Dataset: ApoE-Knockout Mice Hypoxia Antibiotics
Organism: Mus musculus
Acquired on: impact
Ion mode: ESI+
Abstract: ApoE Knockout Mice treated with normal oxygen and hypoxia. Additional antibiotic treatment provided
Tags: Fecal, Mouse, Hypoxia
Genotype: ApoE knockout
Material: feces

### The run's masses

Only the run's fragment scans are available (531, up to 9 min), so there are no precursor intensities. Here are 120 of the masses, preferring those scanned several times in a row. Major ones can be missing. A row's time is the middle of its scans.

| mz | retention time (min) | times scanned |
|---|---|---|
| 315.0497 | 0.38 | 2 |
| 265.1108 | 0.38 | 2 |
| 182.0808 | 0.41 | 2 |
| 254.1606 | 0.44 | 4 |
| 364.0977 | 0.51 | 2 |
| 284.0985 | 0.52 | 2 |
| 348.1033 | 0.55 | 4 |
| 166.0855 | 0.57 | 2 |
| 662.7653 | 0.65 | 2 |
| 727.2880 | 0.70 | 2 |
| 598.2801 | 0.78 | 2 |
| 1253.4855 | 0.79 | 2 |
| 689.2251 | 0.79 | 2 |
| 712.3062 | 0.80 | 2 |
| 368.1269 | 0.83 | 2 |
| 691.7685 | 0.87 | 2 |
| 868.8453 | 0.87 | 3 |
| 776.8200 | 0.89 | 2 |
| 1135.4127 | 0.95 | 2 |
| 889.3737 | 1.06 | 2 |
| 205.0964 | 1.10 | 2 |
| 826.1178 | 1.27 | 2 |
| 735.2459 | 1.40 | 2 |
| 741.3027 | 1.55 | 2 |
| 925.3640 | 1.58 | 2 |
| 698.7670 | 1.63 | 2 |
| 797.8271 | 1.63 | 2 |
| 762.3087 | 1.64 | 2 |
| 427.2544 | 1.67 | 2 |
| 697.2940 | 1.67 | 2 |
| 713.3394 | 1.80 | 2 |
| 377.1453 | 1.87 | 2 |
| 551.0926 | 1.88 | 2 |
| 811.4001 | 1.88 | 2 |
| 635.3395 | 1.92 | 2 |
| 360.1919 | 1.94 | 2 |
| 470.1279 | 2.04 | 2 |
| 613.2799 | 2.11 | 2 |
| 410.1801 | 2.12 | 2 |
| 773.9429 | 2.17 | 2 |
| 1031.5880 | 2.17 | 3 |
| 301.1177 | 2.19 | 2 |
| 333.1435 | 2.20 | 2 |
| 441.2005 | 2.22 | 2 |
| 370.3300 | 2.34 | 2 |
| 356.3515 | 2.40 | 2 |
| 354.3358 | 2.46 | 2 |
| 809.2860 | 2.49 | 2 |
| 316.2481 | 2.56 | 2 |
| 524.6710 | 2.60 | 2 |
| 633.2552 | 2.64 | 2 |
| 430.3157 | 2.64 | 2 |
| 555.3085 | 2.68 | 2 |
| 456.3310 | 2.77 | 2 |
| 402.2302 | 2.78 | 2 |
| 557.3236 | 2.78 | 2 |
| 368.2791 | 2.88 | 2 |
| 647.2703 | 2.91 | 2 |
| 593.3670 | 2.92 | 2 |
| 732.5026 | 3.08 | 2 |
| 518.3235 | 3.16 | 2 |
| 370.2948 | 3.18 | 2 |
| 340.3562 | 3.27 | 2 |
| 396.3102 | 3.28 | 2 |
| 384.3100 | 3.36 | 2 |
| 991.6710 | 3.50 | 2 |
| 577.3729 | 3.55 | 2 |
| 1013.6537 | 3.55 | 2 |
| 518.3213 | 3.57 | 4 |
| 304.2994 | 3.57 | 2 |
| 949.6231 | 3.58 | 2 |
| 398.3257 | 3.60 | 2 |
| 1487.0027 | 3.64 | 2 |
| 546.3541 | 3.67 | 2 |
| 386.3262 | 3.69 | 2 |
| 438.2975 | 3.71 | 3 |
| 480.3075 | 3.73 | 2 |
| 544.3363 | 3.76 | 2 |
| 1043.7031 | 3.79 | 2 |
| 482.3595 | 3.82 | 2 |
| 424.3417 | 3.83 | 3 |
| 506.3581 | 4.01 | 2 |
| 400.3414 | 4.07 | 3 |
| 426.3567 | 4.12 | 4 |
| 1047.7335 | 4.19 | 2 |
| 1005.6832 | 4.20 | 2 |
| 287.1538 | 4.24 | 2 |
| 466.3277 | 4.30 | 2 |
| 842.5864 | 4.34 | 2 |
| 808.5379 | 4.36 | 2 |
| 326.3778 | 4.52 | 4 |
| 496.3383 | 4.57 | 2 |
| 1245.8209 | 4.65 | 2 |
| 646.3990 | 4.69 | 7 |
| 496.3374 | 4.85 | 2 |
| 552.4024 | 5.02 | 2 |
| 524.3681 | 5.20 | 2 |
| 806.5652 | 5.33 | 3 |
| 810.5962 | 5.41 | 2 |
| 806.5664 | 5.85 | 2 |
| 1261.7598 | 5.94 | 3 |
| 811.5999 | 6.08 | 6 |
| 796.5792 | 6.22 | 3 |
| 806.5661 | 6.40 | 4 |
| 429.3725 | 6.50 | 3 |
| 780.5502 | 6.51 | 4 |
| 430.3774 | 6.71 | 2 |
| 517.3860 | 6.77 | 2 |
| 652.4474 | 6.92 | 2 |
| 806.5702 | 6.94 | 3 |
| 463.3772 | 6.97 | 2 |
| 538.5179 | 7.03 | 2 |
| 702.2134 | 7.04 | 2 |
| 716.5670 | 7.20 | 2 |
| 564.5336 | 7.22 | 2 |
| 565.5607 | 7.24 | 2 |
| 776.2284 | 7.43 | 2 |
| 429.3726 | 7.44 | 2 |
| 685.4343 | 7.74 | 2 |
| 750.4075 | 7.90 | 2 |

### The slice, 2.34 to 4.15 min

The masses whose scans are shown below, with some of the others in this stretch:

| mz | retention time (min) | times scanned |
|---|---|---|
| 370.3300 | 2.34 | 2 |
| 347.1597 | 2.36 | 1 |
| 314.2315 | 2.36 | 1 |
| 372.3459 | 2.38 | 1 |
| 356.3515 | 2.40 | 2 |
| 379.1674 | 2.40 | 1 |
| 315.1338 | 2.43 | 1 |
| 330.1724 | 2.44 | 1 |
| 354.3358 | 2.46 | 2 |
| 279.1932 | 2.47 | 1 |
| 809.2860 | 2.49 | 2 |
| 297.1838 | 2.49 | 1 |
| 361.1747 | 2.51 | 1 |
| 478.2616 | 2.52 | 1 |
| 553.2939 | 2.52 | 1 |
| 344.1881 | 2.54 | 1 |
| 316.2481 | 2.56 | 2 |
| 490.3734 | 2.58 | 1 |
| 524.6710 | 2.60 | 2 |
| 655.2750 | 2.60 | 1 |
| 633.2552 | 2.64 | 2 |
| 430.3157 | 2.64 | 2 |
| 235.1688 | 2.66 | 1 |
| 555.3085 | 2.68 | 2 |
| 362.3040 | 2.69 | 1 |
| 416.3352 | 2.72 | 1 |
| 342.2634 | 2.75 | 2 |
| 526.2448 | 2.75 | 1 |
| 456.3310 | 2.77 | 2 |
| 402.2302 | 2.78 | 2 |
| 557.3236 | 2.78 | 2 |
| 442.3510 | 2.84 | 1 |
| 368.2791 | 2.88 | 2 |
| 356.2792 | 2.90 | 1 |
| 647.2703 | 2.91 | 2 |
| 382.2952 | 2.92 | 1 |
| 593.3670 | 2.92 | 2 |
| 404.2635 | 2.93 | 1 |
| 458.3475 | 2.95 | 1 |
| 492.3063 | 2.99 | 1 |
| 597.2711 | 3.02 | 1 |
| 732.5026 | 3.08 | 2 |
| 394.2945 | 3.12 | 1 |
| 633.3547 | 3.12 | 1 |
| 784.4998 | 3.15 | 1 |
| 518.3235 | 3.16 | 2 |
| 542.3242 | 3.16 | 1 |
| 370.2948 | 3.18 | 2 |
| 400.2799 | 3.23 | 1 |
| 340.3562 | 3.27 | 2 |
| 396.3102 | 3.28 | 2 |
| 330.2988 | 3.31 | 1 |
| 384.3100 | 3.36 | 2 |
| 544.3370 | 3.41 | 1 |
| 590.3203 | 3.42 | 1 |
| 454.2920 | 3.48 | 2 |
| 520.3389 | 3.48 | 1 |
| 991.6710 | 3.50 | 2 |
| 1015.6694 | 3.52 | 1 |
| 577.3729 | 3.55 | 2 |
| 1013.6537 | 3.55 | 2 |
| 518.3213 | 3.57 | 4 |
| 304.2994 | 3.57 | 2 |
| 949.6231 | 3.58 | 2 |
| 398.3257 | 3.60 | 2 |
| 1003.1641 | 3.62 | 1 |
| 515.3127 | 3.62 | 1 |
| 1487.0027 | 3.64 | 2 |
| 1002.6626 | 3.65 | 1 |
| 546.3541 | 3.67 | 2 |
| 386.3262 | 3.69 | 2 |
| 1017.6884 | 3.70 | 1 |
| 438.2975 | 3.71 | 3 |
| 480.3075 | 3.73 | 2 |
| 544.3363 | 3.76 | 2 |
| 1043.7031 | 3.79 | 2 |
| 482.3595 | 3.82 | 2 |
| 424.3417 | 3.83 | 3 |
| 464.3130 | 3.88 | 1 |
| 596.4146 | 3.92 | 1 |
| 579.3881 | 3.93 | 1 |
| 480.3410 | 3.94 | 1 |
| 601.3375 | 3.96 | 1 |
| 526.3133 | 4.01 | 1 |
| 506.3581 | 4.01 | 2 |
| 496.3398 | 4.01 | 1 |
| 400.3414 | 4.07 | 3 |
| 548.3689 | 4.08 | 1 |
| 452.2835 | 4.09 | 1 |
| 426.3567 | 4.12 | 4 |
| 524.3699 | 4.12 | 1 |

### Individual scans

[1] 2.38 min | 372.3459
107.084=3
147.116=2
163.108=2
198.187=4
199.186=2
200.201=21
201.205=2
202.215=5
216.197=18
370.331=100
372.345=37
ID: C22H46NO3+; most likely C22H46NO3 as [M]+. No structure assigned.

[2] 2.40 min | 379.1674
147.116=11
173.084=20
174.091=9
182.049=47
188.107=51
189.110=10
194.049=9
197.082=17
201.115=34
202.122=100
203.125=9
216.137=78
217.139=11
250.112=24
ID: C19H27N2O4S+; most likely C19H26N2O4S as [M+H]+. No structure assigned. This scan alone may not settle the call.
Peak formulas, by exact mass:
147.116 C11H15+
174.091 C11H12NO+
188.107 C12H14NO+
202.122 C13H16NO+
216.137 C14H18NO+
250.112 C13H18N2OS+•

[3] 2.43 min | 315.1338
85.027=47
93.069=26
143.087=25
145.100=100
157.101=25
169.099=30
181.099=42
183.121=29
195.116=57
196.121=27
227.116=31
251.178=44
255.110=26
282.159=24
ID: Best ion formula, uncertain: C17H19N2O4+. This scan alone may not settle the call.

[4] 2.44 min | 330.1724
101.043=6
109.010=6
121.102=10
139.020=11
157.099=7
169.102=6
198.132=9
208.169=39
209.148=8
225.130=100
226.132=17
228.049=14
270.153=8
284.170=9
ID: Best ion formula, uncertain: C16H28NO4S+. This scan alone may not settle the call.
Peak formulas, by exact mass:
109.010 C6H5S+
139.020 C7H7OS+
208.169 C13H22NO+
225.130 C13H21OS+

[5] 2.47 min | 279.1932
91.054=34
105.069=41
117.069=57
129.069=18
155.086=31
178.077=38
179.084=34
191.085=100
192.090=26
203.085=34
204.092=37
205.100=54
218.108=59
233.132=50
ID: Fragments with one fitting formula: 117.069 C9H9+, 105.069 C8H9+, 91.054 C7H7+. Often a marker: 91.054 (benzyl or tropylium); isomers are possible. Formula: undetermined. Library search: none.

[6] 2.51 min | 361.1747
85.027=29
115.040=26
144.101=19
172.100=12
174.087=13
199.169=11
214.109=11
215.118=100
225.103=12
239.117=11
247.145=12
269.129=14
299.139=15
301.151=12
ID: Mass differences fit C2H4O2 to 301.151, C6H10O4 to 215.118. Formula: undetermined. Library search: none.

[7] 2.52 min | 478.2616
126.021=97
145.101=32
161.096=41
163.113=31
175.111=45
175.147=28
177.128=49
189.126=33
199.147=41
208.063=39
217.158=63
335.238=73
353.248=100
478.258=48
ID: C26H40NO5S+; most likely C26H39NO5S as [M+H]+. No structure assigned. Class: Steroids and steroid derivatives.
Candidates, with the chance of each:
CC(CCC(=O)NCCS(=O)(=O)O)C1CCC2C3C=CC4=CC(=O)CCC4(C)C3CCC12C as [M+H]+ (in silico) (0.17)
CC(CCC(=O)NCCS(=O)(=O)O)C1CCC2C3C(O)CC4=CC(=O)CCC4(C)C3CCC12C as [M+H-H2O]+ (0.06)
not listed (0.77)
Peak formulas, by exact mass:
126.021 C2H8NO3S+
145.101 C11H13+
175.111 C12H15O+
175.147 C13H19+
189.126 C13H17O+
199.147 C15H19+
208.063 C7H14NO4S+
217.158 C15H21O+
335.238 C21H35OS+
478.258 C26H40NO5S+ (precursor)

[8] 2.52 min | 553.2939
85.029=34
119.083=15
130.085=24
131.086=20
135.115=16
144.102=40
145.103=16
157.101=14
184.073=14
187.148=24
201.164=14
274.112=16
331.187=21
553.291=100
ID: Fragments with one fitting formula: 157.101 C12H13+, 135.115 C10H15+, 85.029 C4H5O2+. Formula: undetermined. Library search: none.

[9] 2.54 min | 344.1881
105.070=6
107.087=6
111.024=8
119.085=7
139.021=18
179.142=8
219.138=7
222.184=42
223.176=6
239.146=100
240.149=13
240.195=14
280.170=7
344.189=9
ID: Best ion formula, uncertain: C17H30NO4S+.
Peak formulas, by exact mass:
105.070 C8H9+
119.085 C9H11+
139.021 C7H7OS+
179.142 C12H19O+
219.138 C14H19O2+
222.184 C14H24NO+
239.146 C14H23OS+
240.195 C14H26NO2+
280.170 C16H26NOS+ (loss of CH2O2 + H2O)
344.189 C17H30NO4S+ (precursor)

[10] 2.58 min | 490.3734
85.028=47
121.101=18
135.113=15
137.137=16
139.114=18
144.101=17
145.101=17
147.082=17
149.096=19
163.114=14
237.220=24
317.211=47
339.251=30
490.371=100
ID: Best ion formula, uncertain: C26H52NO7+. This scan alone may not settle the call.

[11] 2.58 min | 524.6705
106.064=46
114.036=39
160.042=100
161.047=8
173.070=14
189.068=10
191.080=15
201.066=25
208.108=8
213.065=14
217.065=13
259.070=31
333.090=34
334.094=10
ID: Fragments with one fitting formula: 106.064 C7H8N+. Formula: undetermined. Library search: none.

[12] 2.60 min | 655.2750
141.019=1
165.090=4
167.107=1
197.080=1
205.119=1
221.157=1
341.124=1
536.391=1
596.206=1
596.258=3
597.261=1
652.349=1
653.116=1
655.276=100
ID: Best ion formula, uncertain: C36H39N4O8+. This scan alone may not settle the call.
Peak formulas, by exact mass:
165.090 C10H13O2+
167.107 C10H15O2+
197.080 C10H13O4+
205.119 C11H15N3O+•
655.276 C36H39N4O8+ (precursor)

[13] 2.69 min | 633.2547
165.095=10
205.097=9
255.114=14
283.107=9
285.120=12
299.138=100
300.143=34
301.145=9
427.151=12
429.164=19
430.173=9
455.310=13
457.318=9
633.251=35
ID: Best ion formula, uncertain: C33H37N4O9+. The call may need more than this one scan.
Peak formulas, by exact mass:
255.114 C20H15+
283.107 C16H15N2O3+
285.120 C13H19NO6+•
299.138 C17H19N2O3+
427.151 C27H23O5+
429.164 C22H25N2O7+
430.173 C25H24N3O4+
633.251 C33H37N4O9+ (precursor)

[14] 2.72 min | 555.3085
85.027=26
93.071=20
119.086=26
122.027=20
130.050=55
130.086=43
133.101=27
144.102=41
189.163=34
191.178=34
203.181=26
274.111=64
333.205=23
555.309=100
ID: Best ion formula, uncertain: C28H47N2O7S+. This scan alone may not settle the call.
Peak formulas, by exact mass:
85.027 C4H5O2+
122.027 C3H8NO2S+
130.050 C5H8NO3+
130.086 C6H12NO2+
133.101 C10H13+
144.102 C7H14NO2+
189.163 C14H21+
191.178 C14H23+
203.181 C12H27S+
274.111 C12H20NO4S+
333.205 C20H29O4+
555.309 C28H47N2O7S+ (precursor)

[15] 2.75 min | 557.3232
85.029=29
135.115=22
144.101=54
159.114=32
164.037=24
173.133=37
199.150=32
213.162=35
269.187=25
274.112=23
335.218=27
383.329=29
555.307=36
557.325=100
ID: Fragments with one fitting formula: 144.101 C7H14NO2+, 85.029 C4H5O2+. Formula: undetermined. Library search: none.

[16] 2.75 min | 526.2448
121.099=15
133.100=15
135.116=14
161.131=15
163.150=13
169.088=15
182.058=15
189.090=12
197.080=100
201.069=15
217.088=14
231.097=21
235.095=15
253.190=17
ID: Fragments with one fitting formula: 161.131 C12H17+, 135.116 C10H15+, 133.100 C10H13+. Formula: undetermined. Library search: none.

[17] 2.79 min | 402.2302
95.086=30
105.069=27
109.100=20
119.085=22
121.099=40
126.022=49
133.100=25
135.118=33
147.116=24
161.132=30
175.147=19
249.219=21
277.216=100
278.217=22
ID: Tentatively the lipid FA 18:3;O amide of taurine (C20H35NO5S, [M+H]+).
Peak formulas, by exact mass:
95.086 C7H11+
105.069 C8H9+
109.100 C8H13+
119.085 C9H11+
133.100 C10H13+
147.116 C11H15+
161.132 C12H17+
175.147 C13H19+
249.219 C17H29O+
277.216 C18H29O2+

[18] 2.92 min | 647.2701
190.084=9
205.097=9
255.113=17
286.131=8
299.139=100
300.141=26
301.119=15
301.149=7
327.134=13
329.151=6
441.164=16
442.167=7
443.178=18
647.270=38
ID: Formula candidates: C34H39N4O9+ 0.11. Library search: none.

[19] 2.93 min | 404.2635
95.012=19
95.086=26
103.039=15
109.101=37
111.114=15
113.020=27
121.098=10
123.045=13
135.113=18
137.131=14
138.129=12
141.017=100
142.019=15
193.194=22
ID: Best ion formula, uncertain: C20H38NO7+.
Candidates for C20H34O7 [M+NH4]+, with the chance of each:
CCCCCCCCCCCCCC(=O)OCC(O)C1OC(=O)C(O)=C1O (0.08)
CCCCCCCCCCCCOC1=C(O)C(C(O)COC(C)=O)OC1=O (0.05)
CCCCCCCCCCCCCC(=O)OCC(O)C1OC(=O)C(O)C1=O (0.03)
not listed (0.84)
Peak formulas, by exact mass:
95.012 C5H3O2+
95.086 C7H11+
103.039 C4H7O3+
109.101 C8H13+
141.017 C6H5O4+
193.194 C14H25+

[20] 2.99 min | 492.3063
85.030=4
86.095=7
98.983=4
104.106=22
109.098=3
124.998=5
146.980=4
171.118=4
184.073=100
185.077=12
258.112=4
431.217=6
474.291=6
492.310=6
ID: Probably LPC 16:2, C24H46NO7P, as [M+H]+.
Peak formulas, by exact mass:
86.095 C5H12N+
98.983 H4O4P+
104.106 C5H14NO+
124.998 C2H6O4P+
184.073 C5H15NO4P+
258.112 C15H16NO3+
492.310 C24H47NO7P+ (precursor)

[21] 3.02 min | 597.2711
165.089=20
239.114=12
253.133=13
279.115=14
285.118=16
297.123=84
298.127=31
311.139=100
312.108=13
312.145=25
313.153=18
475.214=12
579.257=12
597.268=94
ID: Mass differences fit H2O to 579.257. Formula candidates: C31H38FN4O7+ 0.09. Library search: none.

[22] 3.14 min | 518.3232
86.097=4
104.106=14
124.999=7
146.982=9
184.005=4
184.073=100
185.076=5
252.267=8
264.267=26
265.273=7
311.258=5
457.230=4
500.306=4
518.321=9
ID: Tentatively the lipid LPC 18:3 (C26H48NO7P, [M+H]+).
Peak formulas, by exact mass:
104.106 C5H14NO+
124.999 C2H6O4P+
184.073 C5H15NO4P+
252.267 C17H34N+
264.267 C18H34N+
311.258 C19H35O3+
518.321 C26H49NO7P+ (precursor)

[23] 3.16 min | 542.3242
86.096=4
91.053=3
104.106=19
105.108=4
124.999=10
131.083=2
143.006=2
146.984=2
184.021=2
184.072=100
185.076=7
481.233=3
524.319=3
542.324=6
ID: Probably LPC 20:5, C28H48NO7P, as [M+H]+.
Peak formulas, by exact mass:
86.096 C5H12N+
104.106 C5H14NO+
124.999 C2H6O4P+
184.072 C5H15NO4P+
542.324 C28H49NO7P+ (precursor)

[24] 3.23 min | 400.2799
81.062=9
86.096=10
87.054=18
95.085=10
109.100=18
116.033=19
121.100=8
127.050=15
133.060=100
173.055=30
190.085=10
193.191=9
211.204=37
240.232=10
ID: [M+H]+ of C20H37N3O5; a weak lead is CCCCCCCCCCCCCC(=O)NCC(=O)NC(CC(N)=O)C(=O)O or something close to it. Class: Carboxylic acids and derivatives.
Peak formulas, by exact mass:
86.096 C5H12N+
87.054 C3H7N2O+
95.085 C7H11+
109.100 C8H13+
116.033 C4H6NO3+
121.100 C9H13+
127.050 C5H7N2O2+
133.060 C4H9N2O3+
173.055 C6H9N2O4+
190.085 C11H12NO2+
211.204 C14H27O+
240.232 C15H30NO+

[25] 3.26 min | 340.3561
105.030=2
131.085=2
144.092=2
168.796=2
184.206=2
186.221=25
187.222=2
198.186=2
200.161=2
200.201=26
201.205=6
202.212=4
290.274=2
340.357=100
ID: Best ion formula, uncertain: C22H46NO+. This scan alone may not settle the call.
Peak formulas, by exact mass:
184.206 C12H26N+
186.221 C12H28N+
200.201 C12H26NO+
340.357 C22H46NO+ (precursor)

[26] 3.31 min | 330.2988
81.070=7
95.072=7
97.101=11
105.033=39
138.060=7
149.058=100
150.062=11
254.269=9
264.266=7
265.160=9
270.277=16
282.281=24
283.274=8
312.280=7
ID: Best ion formula, uncertain: C19H40NO3+.

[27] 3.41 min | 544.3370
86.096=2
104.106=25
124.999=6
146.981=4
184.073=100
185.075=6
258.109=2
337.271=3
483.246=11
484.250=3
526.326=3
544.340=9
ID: Probably LPC 20:4, C28H50NO7P, as [M+H]+.
Peak formulas, by exact mass:
104.106 C5H14NO+
124.999 C2H6O4P+
184.073 C5H15NO4P+
544.340 C28H51NO7P+ (precursor)

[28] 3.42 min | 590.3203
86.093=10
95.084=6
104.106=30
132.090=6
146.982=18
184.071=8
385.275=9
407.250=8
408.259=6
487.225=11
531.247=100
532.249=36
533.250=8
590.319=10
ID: Tentatively the lipid LPC 22:6 (C30H50NO7P, [M+Na]+).
Peak formulas, by exact mass:
104.106 C5H14NO+
146.982 C4H4O4P+
408.259 C21H40NNaO3P+
531.247 C27H41NaO7P+ (loss of C3H9N)
590.319 C30H50NNaO7P+ (precursor)

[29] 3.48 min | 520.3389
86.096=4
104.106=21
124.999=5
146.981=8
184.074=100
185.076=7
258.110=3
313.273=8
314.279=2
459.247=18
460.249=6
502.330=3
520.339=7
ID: Tentatively the lipid LPC 18:2 (C26H50NO7P, [M+H]+).
Peak formulas, by exact mass:
86.096 C5H12N+
104.106 C5H14NO+
124.999 C2H6O4P+
313.273 C19H37O3+
520.339 C26H51NO7P+ (precursor)

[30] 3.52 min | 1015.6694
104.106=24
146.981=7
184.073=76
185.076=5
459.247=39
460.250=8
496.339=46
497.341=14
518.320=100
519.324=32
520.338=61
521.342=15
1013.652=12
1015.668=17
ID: Tentatively the lipid LPC 17:1 (C25H50NO7P, [2M+H]+). Another ion of the same compound would help confirm this.
Peak formulas, by exact mass:
104.106 C5H14NO+
184.073 C5H15NO4P+
1015.668 C50H101N2O14P2+ (precursor)

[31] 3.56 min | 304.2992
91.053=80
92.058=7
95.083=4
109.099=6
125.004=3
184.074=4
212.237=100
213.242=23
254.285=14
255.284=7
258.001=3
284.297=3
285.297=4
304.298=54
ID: [M]+ of C21H38N; a weak lead is Benzododecinium, CCCCCCCCCCCC[N+](C)(C)Cc1ccccc1 or something close to it. Class: Benzene and substituted derivatives. This scan alone may not settle the call.
Peak formulas, by exact mass:
91.053 C7H7+
212.237 C14H30N+ (loss of C7H8)
304.298 C21H38N+ (precursor)

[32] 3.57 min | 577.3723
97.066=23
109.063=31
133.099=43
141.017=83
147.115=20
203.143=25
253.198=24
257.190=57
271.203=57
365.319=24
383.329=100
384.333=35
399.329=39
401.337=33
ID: C33H53O8+; most likely C33H52O8 as [M+H]+. No structure assigned. Class: Steroids and steroid derivatives.
Peak formulas, by exact mass:
109.063 C7H9O+
133.099 C10H13+
141.017 C6H5O4+
147.115 C11H15+
257.190 C18H25O+
271.203 C19H27O+
365.319 C27H41+
383.329 C27H43O+
401.337 C27H45O2+

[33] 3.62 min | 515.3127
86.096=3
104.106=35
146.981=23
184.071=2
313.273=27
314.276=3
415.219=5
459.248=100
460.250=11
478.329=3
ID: Mass differences fit C4H8 to 459.248. Fragments with one fitting formula: 104.106 C5H14NO+. Often a marker: 104.106 (choline); isomers are possible. Formula: undetermined. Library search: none.

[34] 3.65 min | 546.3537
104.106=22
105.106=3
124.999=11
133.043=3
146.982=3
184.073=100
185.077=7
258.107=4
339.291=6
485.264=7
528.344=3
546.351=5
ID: Probably LPC 20:3, C28H52NO7P, as [M+H]+.
Peak formulas, by exact mass:
104.106 C5H14NO+
124.999 C2H6O4P+
184.073 C5H15NO4P+
546.351 C28H53NO7P+ (precursor)

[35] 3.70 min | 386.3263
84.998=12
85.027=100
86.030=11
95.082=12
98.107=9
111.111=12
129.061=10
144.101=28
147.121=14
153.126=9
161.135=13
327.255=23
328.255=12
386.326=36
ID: Best ion formula, uncertain: C22H44NO4+.
Peak formulas, by exact mass:
85.027 C4H5O2+
144.101 C7H14NO2+
153.126 C10H17O+
386.326 C22H44NO4+ (precursor)

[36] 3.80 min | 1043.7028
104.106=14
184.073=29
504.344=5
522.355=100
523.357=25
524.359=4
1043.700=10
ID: Ion formula C52H105N2O14P2+; adduct and structure open. Much of the strong signal is not assigned to this ion.

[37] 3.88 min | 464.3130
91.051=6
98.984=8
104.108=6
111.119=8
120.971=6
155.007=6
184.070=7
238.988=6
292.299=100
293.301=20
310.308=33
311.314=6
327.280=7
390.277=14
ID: Tentatively the lipid LPE O-18:2 (C23H46NO6P, [M+H]+).
Peak formulas, by exact mass:
98.984 H4O4P+
292.299 C20H38N+
310.308 C20H40NO+
390.277 C20H41NO4P+ (loss of C3H6O2)

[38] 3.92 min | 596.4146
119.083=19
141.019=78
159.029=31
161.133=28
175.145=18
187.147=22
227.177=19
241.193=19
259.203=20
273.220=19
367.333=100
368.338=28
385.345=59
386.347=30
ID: Best ion formula, uncertain: C33H58NO8+.
Peak formulas, by exact mass:
159.029 C6H7O5+
187.147 C14H19+
227.177 C17H23+
241.193 C18H25+
259.203 C18H27O+
273.220 C19H29O+
367.333 C27H43+
385.345 C27H45O+

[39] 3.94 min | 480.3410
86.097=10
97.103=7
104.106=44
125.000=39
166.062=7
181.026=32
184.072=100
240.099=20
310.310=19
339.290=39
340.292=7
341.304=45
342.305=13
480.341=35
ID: C24H51NO6P+; most likely C24H50NO6P as [M+H]+. No structure assigned. Class: Glycerophospholipids. This scan alone may not settle the call.
Peak formulas, by exact mass:
86.097 C5H12N+
104.106 C5H14NO+
125.000 C2H6O4P+
166.062 C5H13NO3P+
181.026 C5H10O5P+
184.072 C5H15NO4P+
240.099 C8H19NO5P+
310.310 C20H40NO+
341.304 C21H41O3+
480.341 C24H51NO6P+ (precursor)

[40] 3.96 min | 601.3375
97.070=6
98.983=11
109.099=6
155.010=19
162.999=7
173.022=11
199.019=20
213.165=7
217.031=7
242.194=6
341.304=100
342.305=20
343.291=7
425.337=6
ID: Tentatively the lipid LPI 18:0 (C27H53O12P, [M+H]+). This scan alone may not settle the call.
Peak formulas, by exact mass:
98.983 H4O4P+
155.010 C3H8O5P+
162.999 CH8O7P+
341.304 C21H41O3+
425.337 C22H50O5P+

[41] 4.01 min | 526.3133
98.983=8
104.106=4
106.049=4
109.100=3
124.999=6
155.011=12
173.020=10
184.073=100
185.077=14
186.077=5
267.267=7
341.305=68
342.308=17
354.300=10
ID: Tentatively the lipid LPS 18:0 (C24H48NO9P, [M+H]+).
Peak formulas, by exact mass:
98.983 H4O4P+
124.999 C2H6O4P+
173.020 C3H10O6P+
184.073 C5H15NO4P+
267.267 C18H35O+
341.305 C21H41O3+
354.300 C21H40NO3+

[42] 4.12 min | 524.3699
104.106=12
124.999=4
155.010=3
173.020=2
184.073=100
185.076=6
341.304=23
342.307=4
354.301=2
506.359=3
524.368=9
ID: [M+H]+ of LPC 18:0, C26H54NO7P (rule-based lipid annotation).
Peak formulas, by exact mass:
104.106 C5H14NO+
124.999 C2H6O4P+
184.073 C5H15NO4P+
341.304 C21H41O3+
524.368 C26H55NO7P+ (precursor)

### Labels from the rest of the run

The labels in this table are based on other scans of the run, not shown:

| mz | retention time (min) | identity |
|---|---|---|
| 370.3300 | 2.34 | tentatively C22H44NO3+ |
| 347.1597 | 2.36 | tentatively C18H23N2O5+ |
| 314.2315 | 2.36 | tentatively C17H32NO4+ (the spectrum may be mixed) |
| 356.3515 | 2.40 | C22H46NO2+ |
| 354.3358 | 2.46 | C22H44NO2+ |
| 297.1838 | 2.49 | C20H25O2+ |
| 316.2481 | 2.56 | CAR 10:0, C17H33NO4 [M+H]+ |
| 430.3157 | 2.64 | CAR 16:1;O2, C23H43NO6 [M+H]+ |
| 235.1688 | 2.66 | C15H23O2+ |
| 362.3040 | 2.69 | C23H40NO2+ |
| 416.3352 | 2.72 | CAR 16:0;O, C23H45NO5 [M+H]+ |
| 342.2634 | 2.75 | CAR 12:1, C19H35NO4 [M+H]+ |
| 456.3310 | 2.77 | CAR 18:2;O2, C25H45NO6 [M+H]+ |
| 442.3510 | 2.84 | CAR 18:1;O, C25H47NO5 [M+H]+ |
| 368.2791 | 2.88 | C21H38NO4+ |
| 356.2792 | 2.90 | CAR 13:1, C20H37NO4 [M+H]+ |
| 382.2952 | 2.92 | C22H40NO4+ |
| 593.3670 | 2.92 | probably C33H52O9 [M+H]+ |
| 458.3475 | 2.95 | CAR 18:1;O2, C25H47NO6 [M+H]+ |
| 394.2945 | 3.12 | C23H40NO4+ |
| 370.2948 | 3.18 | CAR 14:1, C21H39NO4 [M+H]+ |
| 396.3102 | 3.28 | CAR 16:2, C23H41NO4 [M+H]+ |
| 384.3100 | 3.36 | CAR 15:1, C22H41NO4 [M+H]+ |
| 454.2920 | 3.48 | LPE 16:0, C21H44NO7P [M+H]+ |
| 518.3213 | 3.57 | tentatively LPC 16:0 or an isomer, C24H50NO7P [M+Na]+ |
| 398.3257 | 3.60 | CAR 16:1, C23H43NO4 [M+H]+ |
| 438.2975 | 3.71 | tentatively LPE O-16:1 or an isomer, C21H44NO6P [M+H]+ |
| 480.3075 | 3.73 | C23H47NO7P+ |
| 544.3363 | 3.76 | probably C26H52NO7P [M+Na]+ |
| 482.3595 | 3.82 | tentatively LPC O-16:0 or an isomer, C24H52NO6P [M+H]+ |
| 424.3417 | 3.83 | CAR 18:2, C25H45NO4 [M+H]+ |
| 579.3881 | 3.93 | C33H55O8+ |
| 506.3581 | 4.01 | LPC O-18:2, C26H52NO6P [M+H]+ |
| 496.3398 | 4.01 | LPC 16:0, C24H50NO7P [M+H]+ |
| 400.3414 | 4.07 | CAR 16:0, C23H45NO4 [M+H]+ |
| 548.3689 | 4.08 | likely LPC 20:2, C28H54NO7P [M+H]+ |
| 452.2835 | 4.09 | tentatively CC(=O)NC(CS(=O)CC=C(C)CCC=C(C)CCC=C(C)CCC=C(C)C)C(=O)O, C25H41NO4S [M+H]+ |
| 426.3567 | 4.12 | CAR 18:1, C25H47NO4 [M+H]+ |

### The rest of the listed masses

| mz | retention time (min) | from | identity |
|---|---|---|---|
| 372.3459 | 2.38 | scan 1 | probably C22H46NO3 [M]+ |
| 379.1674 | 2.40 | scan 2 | probably C19H26N2O4S [M+H]+ |
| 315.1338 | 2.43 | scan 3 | tentatively C17H19N2O4+ |
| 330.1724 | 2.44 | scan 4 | tentatively C16H28NO4S+ |
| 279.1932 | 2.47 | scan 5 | unlabelled |
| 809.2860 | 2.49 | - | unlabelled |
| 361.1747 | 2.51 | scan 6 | unlabelled |
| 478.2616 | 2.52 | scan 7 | probably C26H39NO5S [M+H]+ |
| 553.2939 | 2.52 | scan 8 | unlabelled |
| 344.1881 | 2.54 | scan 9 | tentatively C17H30NO4S+ |
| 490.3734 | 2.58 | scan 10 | tentatively C26H52NO7+ |
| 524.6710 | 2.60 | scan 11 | unlabelled |
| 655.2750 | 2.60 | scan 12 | tentatively C36H39N4O8+ |
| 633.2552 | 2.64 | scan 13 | tentatively C33H37N4O9+ |
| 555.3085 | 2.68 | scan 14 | tentatively C28H47N2O7S+ |
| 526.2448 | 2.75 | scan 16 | unlabelled |
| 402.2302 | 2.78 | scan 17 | tentatively FA 18:3;O amide of taurine, C20H35NO5S [M+H]+ |
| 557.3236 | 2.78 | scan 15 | unlabelled |
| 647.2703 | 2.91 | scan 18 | unlabelled |
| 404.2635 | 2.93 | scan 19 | tentatively C20H38NO7+ |
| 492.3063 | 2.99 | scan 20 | likely LPC 16:2, C24H46NO7P [M+H]+ |
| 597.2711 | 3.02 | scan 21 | unlabelled |
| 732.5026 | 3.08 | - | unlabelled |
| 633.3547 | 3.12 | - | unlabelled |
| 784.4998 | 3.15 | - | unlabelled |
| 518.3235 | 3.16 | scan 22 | tentatively LPC 18:3, C26H48NO7P [M+H]+ |
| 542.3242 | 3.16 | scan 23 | likely LPC 20:5, C28H48NO7P [M+H]+ |
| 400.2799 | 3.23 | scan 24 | tentatively CCCCCCCCCCCCCC(=O)NCC(=O)NC(CC(N)=O)C(=O)O or an isomer, C20H37N3O5 [M+H]+ |
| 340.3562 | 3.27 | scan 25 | tentatively C22H46NO+ |
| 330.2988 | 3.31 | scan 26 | tentatively C19H40NO3+ |
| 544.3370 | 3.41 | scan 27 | likely LPC 20:4, C28H50NO7P [M+H]+ |
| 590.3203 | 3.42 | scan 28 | tentatively LPC 22:6, C30H50NO7P [M+Na]+ |
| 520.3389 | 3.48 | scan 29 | tentatively LPC 18:2, C26H50NO7P [M+H]+ |
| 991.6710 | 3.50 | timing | probably [2M+H]+ of the molecule that gives 518.3213 (tentatively LPC 16:0 or an isomer) |
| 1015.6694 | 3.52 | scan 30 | tentatively LPC 17:1, C25H50NO7P [2M+H]+ |
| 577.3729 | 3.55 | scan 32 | probably C33H52O8 [M+H]+ |
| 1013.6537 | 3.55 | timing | probably [2M+Na]+ of the molecule that gives 518.3213 (tentatively LPC 16:0 or an isomer) |
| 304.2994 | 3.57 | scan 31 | tentatively Benzododecinium or an isomer, C21H38N [M]+, usually a lab contaminant |
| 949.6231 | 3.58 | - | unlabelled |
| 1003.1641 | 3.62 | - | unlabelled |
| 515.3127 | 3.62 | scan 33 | unlabelled |
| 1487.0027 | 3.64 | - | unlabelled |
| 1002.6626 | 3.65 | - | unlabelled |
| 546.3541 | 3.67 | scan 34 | likely LPC 20:3, C28H52NO7P [M+H]+ |
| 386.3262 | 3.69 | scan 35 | tentatively C22H44NO4+ |
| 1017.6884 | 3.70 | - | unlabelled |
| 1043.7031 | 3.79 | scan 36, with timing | probably [2M+H]+ of the molecule that gives 544.3363 (C26H52NO7P) |
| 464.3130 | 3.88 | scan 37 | tentatively LPE O-18:2, C23H46NO6P [M+H]+ |
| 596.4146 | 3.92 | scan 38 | tentatively C33H58NO8+ |
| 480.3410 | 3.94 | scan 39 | probably C24H50NO6P [M+H]+ |
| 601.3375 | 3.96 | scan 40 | tentatively LPI 18:0, C27H53O12P [M+H]+ |
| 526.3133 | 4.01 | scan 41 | tentatively LPS 18:0, C24H48NO9P [M+H]+ |
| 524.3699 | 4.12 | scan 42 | LPC 18:0, C26H54NO7P [M+H]+ |

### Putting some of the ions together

- At 3.57 min, 3 masses probably come from one molecule, tentatively LPC 16:0 or an isomer (C24H50NO7P): 518.3213 [M+Na]+, 991.6710 [2M+H]+ and 1013.6537 [2M+Na]+.
- At 3.76 min, 2 masses probably come from one molecule, C26H52NO7P: 544.3363 [M+Na]+ and 1043.7031 [2M+H]+.